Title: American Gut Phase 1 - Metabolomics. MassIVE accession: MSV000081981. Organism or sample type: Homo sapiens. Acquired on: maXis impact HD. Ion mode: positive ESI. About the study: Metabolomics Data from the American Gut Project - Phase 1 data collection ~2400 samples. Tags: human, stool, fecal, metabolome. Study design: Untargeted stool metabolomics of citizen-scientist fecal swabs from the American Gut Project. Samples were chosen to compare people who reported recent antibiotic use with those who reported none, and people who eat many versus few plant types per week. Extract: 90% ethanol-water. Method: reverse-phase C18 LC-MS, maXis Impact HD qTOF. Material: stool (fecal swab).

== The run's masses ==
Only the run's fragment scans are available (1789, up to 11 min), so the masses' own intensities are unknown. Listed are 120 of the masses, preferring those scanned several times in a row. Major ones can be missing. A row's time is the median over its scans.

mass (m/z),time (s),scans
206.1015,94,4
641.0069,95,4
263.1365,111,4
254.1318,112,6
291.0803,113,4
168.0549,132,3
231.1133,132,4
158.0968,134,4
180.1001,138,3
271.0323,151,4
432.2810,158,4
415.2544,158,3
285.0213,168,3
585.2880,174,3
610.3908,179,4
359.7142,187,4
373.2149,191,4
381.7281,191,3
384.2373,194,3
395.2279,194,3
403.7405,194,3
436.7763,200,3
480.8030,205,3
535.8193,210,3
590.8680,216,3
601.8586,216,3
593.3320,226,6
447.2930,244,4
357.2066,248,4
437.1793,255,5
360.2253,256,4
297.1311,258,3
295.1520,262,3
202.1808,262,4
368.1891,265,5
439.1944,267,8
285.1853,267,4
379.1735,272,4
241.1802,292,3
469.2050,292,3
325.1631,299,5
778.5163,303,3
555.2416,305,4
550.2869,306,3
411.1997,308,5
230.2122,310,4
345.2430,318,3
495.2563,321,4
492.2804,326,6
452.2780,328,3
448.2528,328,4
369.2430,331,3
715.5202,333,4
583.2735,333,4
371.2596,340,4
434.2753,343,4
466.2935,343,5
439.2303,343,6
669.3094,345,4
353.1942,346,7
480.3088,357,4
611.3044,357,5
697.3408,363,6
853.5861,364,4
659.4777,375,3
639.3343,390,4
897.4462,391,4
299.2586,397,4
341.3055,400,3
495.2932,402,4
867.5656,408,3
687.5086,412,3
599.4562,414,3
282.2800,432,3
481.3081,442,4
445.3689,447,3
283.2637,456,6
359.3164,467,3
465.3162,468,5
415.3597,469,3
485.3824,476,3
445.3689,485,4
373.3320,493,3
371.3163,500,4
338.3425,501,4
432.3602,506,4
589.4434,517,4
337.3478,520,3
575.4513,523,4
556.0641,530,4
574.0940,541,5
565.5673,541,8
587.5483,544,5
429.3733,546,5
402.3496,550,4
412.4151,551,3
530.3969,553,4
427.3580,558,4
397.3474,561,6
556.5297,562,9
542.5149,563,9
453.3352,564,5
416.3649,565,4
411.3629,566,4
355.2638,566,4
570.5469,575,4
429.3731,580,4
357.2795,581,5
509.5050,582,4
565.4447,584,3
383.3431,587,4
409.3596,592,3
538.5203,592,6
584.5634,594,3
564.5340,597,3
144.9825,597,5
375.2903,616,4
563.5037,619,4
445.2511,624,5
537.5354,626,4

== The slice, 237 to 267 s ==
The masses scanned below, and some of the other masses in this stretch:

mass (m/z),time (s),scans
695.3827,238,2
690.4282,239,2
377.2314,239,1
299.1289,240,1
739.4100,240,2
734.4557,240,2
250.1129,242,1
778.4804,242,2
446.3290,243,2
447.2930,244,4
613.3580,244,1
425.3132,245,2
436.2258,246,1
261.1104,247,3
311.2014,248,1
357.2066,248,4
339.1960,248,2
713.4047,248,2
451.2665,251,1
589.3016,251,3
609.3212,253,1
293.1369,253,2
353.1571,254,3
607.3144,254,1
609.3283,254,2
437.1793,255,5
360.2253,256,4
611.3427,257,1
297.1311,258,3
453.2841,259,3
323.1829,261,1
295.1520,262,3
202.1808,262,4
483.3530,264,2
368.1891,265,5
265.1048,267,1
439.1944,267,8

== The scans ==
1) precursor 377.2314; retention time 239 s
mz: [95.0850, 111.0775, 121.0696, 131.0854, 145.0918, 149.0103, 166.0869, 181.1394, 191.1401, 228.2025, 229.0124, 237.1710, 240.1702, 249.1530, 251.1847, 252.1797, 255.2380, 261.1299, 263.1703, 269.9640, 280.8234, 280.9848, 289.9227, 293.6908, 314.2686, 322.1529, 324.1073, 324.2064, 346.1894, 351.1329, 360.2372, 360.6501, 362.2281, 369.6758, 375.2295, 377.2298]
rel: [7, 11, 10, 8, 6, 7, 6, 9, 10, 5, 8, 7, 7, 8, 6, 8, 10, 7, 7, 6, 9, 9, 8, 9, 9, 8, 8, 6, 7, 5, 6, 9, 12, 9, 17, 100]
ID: Tentative composition C20H34NaO5+. This scan alone may not settle the call.

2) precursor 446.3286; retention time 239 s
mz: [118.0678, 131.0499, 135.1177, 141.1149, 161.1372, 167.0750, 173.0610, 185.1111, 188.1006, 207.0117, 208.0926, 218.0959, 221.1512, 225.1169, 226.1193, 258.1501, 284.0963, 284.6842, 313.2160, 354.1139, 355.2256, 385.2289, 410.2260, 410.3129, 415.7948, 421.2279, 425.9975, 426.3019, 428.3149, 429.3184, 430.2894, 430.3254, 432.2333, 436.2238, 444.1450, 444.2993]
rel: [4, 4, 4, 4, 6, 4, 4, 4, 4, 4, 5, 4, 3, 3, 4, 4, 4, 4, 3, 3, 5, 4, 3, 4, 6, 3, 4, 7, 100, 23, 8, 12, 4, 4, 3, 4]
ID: The ion is C27H44NO4+. This scan alone may not settle the call.
Assigned peaks: 135.1177: C10H15+ | 218.0959: C16H12N+ | 258.1501: C16H20NO2+ | 428.3149: C27H42NO3+ (H2O lost)

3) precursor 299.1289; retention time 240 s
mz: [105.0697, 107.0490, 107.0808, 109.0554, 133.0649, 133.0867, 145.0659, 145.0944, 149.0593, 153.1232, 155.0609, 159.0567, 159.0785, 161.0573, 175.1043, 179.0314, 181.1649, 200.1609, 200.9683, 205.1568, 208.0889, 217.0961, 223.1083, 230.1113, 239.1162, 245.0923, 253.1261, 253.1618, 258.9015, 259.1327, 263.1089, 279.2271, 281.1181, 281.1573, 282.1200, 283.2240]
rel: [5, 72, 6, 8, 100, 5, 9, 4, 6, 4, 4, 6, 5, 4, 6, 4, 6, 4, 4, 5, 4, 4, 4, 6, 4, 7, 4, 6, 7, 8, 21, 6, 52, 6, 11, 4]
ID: Likely Enterolactone, O=C1OCC(Cc2cccc(O)c2)C1Cc1cccc(O)c1 (C18H18O4, [M+H]+).
Candidates for C18H18O4 [M+H]+, with the chance of each: Enterolactone, O=C1OCC(Cc2cccc(O)c2)C1Cc1cccc(O)c1, p=0.85 | other, p=0.15
Assigned peaks: 105.0697: C8H9+ | 107.0490: C7H7O+ | 133.0649: C9H9O+ | 145.0659: C10H9O+ | 149.0593: C9H9O2+ | 281.1181: C18H17O3+ (H2O lost)

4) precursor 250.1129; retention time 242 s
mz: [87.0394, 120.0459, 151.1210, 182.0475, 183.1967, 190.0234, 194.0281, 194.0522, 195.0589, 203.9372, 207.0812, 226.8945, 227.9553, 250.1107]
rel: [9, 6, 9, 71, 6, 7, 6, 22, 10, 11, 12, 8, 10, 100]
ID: Tentative composition C11H16N5S+. May be an in-source fragment.

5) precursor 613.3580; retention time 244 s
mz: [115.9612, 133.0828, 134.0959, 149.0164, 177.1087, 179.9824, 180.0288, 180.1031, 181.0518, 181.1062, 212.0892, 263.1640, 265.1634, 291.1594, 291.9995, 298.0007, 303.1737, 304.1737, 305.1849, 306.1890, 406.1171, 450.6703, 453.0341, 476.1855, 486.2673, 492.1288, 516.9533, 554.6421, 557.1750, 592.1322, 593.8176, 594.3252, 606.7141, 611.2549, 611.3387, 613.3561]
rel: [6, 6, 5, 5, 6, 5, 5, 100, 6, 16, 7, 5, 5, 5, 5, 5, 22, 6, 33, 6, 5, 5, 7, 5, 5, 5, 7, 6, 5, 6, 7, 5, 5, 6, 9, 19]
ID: Tentative composition C33H49N4O7+. This scan alone may not settle the call.
Assigned peaks: 134.0959: C9H12N+ | 180.0288: C8H6NO4+ | 180.1031: C10H14NO2+ | 263.1640: C16H23O3+ | 303.1737: C22H23O+ | 305.1849: C17H25N2O3+ | 486.2673: C31H36NO4+ | 613.3561: C33H49N4O7+ (precursor)

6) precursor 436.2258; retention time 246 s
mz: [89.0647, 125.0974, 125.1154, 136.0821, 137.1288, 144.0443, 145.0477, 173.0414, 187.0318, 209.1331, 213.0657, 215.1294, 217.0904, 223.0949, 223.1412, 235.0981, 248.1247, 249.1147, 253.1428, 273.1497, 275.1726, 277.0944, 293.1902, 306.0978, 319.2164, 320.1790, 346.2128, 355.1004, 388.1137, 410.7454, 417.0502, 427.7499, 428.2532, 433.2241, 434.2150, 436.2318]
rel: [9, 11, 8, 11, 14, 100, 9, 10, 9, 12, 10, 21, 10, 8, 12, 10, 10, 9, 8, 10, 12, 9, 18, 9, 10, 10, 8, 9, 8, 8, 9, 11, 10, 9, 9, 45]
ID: Tentative composition C25H30N3O4+. This scan alone may not settle the call.
Assigned peaks: 144.0443: C9H6NO+ | 209.1331: C16H17+ | 213.0657: C12H9N2O2+ | 215.1294: C11H19O4+ | 235.0981: C13H15O4+ | 253.1428: C14H21O4+ | 273.1497: C17H21O3+ | 293.1902: C21H25O+ | 319.2164: C22H27N2+

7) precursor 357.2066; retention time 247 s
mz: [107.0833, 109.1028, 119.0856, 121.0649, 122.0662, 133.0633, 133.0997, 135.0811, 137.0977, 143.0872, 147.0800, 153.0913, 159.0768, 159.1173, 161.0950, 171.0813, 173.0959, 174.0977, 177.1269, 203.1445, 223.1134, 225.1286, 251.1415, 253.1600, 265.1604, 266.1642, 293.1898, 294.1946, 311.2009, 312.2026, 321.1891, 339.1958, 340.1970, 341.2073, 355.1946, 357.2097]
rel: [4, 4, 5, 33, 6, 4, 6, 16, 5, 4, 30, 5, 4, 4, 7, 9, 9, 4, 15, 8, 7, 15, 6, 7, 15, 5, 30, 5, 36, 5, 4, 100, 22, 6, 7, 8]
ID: The ion is C22H29O4+. Likely class: Steroids and steroid derivatives.
Assigned peaks: 119.0856: C9H11+ | 121.0649: C8H9O+ | 135.0811: C9H11O+ | 147.0800: C10H11O+ | 153.0913: C9H13O2+ | 159.1173: C12H15+ | 171.0813: C12H11O+ | 173.0959: C12H13O+ | 177.1269: C12H17O+ | 203.1445: C14H19O+ | 223.1134: C16H15O+ | 225.1286: C16H17O+ | 253.1600: C18H21O+ | 265.1604: C19H21O+ (C3H8O3 lost) | 293.1898: C21H25O+ (CH2O2 + H2O lost) | 311.2009: C21H27O2+ (CH2O2 lost) | 339.1958: C22H27O3+ (H2O lost) | 357.2097: C22H29O4+ (precursor)

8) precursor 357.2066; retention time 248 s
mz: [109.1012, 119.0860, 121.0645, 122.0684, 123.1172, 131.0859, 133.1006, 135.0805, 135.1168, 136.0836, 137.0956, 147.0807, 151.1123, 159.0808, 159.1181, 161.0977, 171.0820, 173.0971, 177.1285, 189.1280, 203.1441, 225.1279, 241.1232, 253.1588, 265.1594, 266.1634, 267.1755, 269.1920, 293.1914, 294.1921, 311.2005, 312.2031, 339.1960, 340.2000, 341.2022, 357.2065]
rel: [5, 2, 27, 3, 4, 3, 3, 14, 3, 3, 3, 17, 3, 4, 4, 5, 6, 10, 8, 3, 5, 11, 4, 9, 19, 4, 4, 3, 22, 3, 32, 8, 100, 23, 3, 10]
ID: The ion is C22H29O4+.
Assigned peaks: 109.1012: C8H13+ | 121.0645: C8H9O+ | 135.0805: C9H11O+ | 147.0807: C10H11O+ | 173.0971: C12H13O+ | 177.1285: C12H17O+ | 203.1441: C14H19O+ | 225.1279: C16H17O+ | 241.1232: C16H17O2+ | 253.1588: C18H21O+ | 265.1594: C19H21O+ (C3H8O3 lost) | 293.1914: C21H25O+ (CH2O2 + H2O lost) | 311.2005: C21H27O2+ (CH2O2 lost) | 339.1960: C22H27O3+ (H2O lost) | 357.2065: C22H29O4+ (precursor)

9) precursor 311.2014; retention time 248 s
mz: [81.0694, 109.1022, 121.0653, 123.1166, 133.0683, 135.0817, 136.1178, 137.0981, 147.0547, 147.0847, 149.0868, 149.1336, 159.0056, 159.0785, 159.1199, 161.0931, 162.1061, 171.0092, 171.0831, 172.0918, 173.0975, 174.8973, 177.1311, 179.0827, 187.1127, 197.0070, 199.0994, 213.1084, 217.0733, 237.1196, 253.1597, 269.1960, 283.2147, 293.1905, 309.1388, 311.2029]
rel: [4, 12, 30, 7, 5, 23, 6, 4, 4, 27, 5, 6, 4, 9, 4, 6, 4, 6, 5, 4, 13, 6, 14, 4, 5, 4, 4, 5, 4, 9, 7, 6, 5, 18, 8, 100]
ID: The ion is C21H27O2+. May be an in-source fragment.

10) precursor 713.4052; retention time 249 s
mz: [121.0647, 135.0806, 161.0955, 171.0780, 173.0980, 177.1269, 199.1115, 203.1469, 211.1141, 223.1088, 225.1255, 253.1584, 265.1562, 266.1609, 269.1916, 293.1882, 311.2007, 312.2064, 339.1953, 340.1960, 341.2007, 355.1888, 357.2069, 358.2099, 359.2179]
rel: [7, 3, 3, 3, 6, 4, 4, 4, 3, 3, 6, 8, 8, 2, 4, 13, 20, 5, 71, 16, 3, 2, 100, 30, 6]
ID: The ion is C44H57O8+.
Assigned peaks: 121.0647: C8H9O+ | 253.1584: C18H21O+ | 269.1916: C19H25O+ | 311.2007: C21H27O2+ | 339.1953: C22H27O3+ | 357.2069: C22H29O4+

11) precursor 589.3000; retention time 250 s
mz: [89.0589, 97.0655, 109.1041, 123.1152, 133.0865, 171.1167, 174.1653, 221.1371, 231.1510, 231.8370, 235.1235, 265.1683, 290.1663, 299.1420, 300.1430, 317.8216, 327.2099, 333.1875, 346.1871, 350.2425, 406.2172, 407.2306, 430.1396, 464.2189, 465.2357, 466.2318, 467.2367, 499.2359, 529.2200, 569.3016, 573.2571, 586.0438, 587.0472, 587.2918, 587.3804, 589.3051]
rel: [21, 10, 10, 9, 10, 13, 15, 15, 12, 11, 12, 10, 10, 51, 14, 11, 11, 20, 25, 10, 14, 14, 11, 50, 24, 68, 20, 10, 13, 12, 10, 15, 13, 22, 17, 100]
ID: C33H41N4O6+; most likely C33H40N4O6 as [M+H]+. No structure assigned. This scan alone may not settle the call.
Candidates for C33H40N4O6 [M+H]+, with the chance of each: C=CC1=C(C)C(CC2=NC(=Cc3[nH]c(CC4NC(=O)C(C)=C4CC)c(C)c3CCC(=O)O)C(CCC(=O)O)=C2C)NC1=O, p=0.15 | CCC1=C(C)C(C=c2[nH]c(=Cc3[nH]c(CC4NC(=O)C(C)=C4CC)c(C)c3CCC(=O)O)c(CCC(=O)O)c2C)=NC1=O, p=0.03 | other, p=0.82
Assigned peaks: 97.0655: C6H9O+ | 171.1167: C13H15+ | 235.1235: C16H15N2+ | 265.1683: C15H23NO3+• | 290.1663: C19H20N3+ | 327.2099: C25H27+ | 350.2425: C19H32N3O3+ | 406.2172: C29H28NO+ | 407.2306: C20H31N4O5+ | 430.1396: C24H20N3O5+ | 464.2189: C26H30N3O5+ | 466.2318: C26H32N3O5+ | 499.2359: C29H31N4O4+ (C4H10O2 lost) | 529.2200: C30H31N3O6+• | 589.3051: C33H41N4O6+ (precursor)

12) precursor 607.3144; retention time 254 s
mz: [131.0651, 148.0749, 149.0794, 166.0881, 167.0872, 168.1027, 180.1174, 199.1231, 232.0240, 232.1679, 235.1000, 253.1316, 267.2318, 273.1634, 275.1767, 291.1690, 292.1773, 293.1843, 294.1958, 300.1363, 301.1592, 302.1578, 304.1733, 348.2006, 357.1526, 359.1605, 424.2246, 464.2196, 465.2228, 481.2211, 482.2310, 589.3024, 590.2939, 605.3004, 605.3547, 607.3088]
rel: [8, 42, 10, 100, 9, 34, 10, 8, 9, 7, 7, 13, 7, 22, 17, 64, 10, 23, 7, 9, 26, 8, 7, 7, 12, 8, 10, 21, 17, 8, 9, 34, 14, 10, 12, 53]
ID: Neutral losses: H2O to 589.3024. No confident formula. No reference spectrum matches.

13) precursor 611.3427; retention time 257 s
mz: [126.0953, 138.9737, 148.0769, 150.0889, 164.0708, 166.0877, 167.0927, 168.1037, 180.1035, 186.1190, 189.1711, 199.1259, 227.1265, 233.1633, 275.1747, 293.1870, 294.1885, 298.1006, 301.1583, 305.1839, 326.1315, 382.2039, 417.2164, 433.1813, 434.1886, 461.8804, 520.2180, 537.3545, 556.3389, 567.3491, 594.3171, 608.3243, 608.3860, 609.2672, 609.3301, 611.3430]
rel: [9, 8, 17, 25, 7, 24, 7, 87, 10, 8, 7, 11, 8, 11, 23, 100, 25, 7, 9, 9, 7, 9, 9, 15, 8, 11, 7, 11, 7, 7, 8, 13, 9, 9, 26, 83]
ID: C33H47N4O7+; most likely C33H46N4O7 as [M+H]+. No structure assigned.

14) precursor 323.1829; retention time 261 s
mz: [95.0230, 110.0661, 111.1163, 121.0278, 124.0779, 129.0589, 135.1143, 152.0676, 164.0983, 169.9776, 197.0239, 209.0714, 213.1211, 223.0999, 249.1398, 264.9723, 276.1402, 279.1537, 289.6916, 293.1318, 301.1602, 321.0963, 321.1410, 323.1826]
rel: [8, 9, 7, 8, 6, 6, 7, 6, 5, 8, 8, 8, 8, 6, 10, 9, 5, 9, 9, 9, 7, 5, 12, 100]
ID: Tentative composition C16H28NaO5+. Another ion of the same compound would help confirm this.

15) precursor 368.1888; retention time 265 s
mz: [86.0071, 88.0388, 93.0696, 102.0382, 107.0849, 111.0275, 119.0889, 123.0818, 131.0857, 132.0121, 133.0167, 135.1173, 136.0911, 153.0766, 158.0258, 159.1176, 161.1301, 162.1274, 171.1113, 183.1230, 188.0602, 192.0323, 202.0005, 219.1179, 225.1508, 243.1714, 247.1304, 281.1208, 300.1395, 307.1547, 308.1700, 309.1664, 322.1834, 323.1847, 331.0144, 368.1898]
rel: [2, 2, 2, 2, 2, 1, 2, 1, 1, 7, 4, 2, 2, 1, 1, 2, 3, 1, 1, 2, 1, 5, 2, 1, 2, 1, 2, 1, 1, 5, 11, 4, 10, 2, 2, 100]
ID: Tentative composition C19H30NO4S+. This scan alone may not settle the call.
Assigned peaks: 93.0696: C7H9+ | 107.0849: C8H11+ | 119.0889: C6H15S+ | 131.0857: C10H11+ | 135.1173: C10H15+ | 159.1176: C12H15+ | 162.1274: C11H16N+ | 192.0323: C6H10NO4S+ | 219.1179: C17H15+ | 225.1508: C16H19N+• | 281.1208: C15H21O3S+ (C4H9NO lost) | 300.1395: C15H24O4S+• | 308.1700: C17H26NO2S+ (C2H4O2 lost) | 322.1834: C18H28NO2S+ (CH2O2 lost) | 368.1898: C19H30NO4S+ (precursor)

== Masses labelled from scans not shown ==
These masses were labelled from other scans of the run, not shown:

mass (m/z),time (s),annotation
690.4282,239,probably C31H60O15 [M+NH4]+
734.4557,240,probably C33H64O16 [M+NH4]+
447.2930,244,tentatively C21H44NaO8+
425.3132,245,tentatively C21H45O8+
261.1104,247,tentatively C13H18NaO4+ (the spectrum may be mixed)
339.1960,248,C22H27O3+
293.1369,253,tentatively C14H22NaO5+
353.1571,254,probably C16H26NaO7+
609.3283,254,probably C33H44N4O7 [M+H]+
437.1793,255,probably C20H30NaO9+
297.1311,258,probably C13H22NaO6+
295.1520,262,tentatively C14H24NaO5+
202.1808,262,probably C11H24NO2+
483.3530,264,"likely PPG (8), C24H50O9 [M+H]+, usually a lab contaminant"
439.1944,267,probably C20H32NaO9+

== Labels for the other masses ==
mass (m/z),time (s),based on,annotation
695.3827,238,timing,probably [M+Na]+ of the molecule that gives 690.4282 (C31H60O15)
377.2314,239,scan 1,tentatively C20H34NaO5+
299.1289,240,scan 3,"likely Enterolactone, C18H18O4 [M+H]+"
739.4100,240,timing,probably [M+Na]+ of the molecule that gives 734.4557 (C33H64O16)
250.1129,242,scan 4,tentatively C11H16N5S+
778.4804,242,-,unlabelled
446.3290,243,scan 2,probably C27H44NO4+
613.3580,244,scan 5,tentatively C33H49N4O7+
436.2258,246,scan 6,tentatively C25H30N3O4+
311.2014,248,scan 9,probably C21H27O2+
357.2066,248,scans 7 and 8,C22H29O4+
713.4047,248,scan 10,C44H57O8+
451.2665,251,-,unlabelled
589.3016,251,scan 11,probably C33H40N4O6 [M+H]+
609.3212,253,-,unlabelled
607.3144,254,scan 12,unlabelled
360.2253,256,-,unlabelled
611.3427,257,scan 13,probably C33H46N4O7 [M+H]+
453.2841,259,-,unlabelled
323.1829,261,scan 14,tentatively C16H28NaO5+
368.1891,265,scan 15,tentatively C19H30NO4S+
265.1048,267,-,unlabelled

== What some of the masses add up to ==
- At 239 s, 2 masses probably come from one molecule, C31H60O15: 690.4282 [M+NH4]+ and 695.3827 [M+Na]+.
- At 240 s, 2 masses probably come from one molecule, C33H64O16: 734.4557 [M+NH4]+ and 739.4100 [M+Na]+.